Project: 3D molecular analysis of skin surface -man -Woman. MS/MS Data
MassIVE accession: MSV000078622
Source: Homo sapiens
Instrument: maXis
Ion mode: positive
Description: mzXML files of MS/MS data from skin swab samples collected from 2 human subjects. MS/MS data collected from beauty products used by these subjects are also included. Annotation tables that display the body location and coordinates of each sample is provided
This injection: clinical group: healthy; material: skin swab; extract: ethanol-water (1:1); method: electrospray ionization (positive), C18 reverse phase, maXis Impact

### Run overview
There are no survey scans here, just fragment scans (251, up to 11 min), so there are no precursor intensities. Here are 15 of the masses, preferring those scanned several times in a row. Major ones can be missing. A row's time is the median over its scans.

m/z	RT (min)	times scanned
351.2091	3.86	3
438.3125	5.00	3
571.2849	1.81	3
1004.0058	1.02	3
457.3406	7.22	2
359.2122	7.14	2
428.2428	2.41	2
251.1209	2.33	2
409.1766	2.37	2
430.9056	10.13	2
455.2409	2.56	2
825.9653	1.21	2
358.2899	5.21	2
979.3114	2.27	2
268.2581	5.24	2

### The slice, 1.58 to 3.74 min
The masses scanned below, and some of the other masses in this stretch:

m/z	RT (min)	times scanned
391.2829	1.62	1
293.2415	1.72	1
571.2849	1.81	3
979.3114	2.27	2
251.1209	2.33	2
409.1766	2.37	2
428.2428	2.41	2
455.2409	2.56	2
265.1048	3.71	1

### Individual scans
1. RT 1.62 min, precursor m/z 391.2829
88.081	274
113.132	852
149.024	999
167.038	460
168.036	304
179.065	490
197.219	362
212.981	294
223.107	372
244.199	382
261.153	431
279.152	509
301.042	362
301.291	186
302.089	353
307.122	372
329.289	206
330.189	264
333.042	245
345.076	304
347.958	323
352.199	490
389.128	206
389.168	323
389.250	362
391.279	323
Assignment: Ion formula probably C24H39O4+. Some main peaks are unassigned, so the spectrum may be mixed.

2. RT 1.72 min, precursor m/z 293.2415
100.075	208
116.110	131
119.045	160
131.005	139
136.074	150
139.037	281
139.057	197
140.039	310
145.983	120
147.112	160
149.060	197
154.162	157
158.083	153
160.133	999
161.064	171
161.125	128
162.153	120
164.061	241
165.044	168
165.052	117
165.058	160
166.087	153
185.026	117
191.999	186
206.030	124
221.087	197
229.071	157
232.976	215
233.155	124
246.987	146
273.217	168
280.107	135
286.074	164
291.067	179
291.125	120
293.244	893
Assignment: [M+H]+ of C14H32N2O4; best candidate, uncertain: Edetol, CC(O)CN(CCN(CC(C)O)CC(C)O)CC(C)O. Some main peaks are unassigned, so the spectrum may be mixed.

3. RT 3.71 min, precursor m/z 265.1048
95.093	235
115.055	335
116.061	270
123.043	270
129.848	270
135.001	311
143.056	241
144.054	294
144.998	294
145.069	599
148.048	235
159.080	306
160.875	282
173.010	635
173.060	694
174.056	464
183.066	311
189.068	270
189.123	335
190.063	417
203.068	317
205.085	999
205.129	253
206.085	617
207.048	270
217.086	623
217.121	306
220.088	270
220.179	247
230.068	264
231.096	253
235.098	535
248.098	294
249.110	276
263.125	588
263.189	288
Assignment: Ion formula probably C14H17O5+. A better scan would help confirm this. Some main peaks are unassigned, so the spectrum may be mixed.

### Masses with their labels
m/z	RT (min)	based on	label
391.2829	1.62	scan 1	tentatively C24H39O4+ (the spectrum may be mixed)
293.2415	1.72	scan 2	tentatively Edetol, C14H32N2O4 [M+H]+ (the spectrum may be mixed), usually a lab contaminant
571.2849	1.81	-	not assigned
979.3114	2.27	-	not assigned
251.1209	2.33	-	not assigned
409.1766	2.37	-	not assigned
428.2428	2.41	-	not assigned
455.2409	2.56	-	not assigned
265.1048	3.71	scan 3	tentatively C14H17O5+ (the spectrum may be mixed)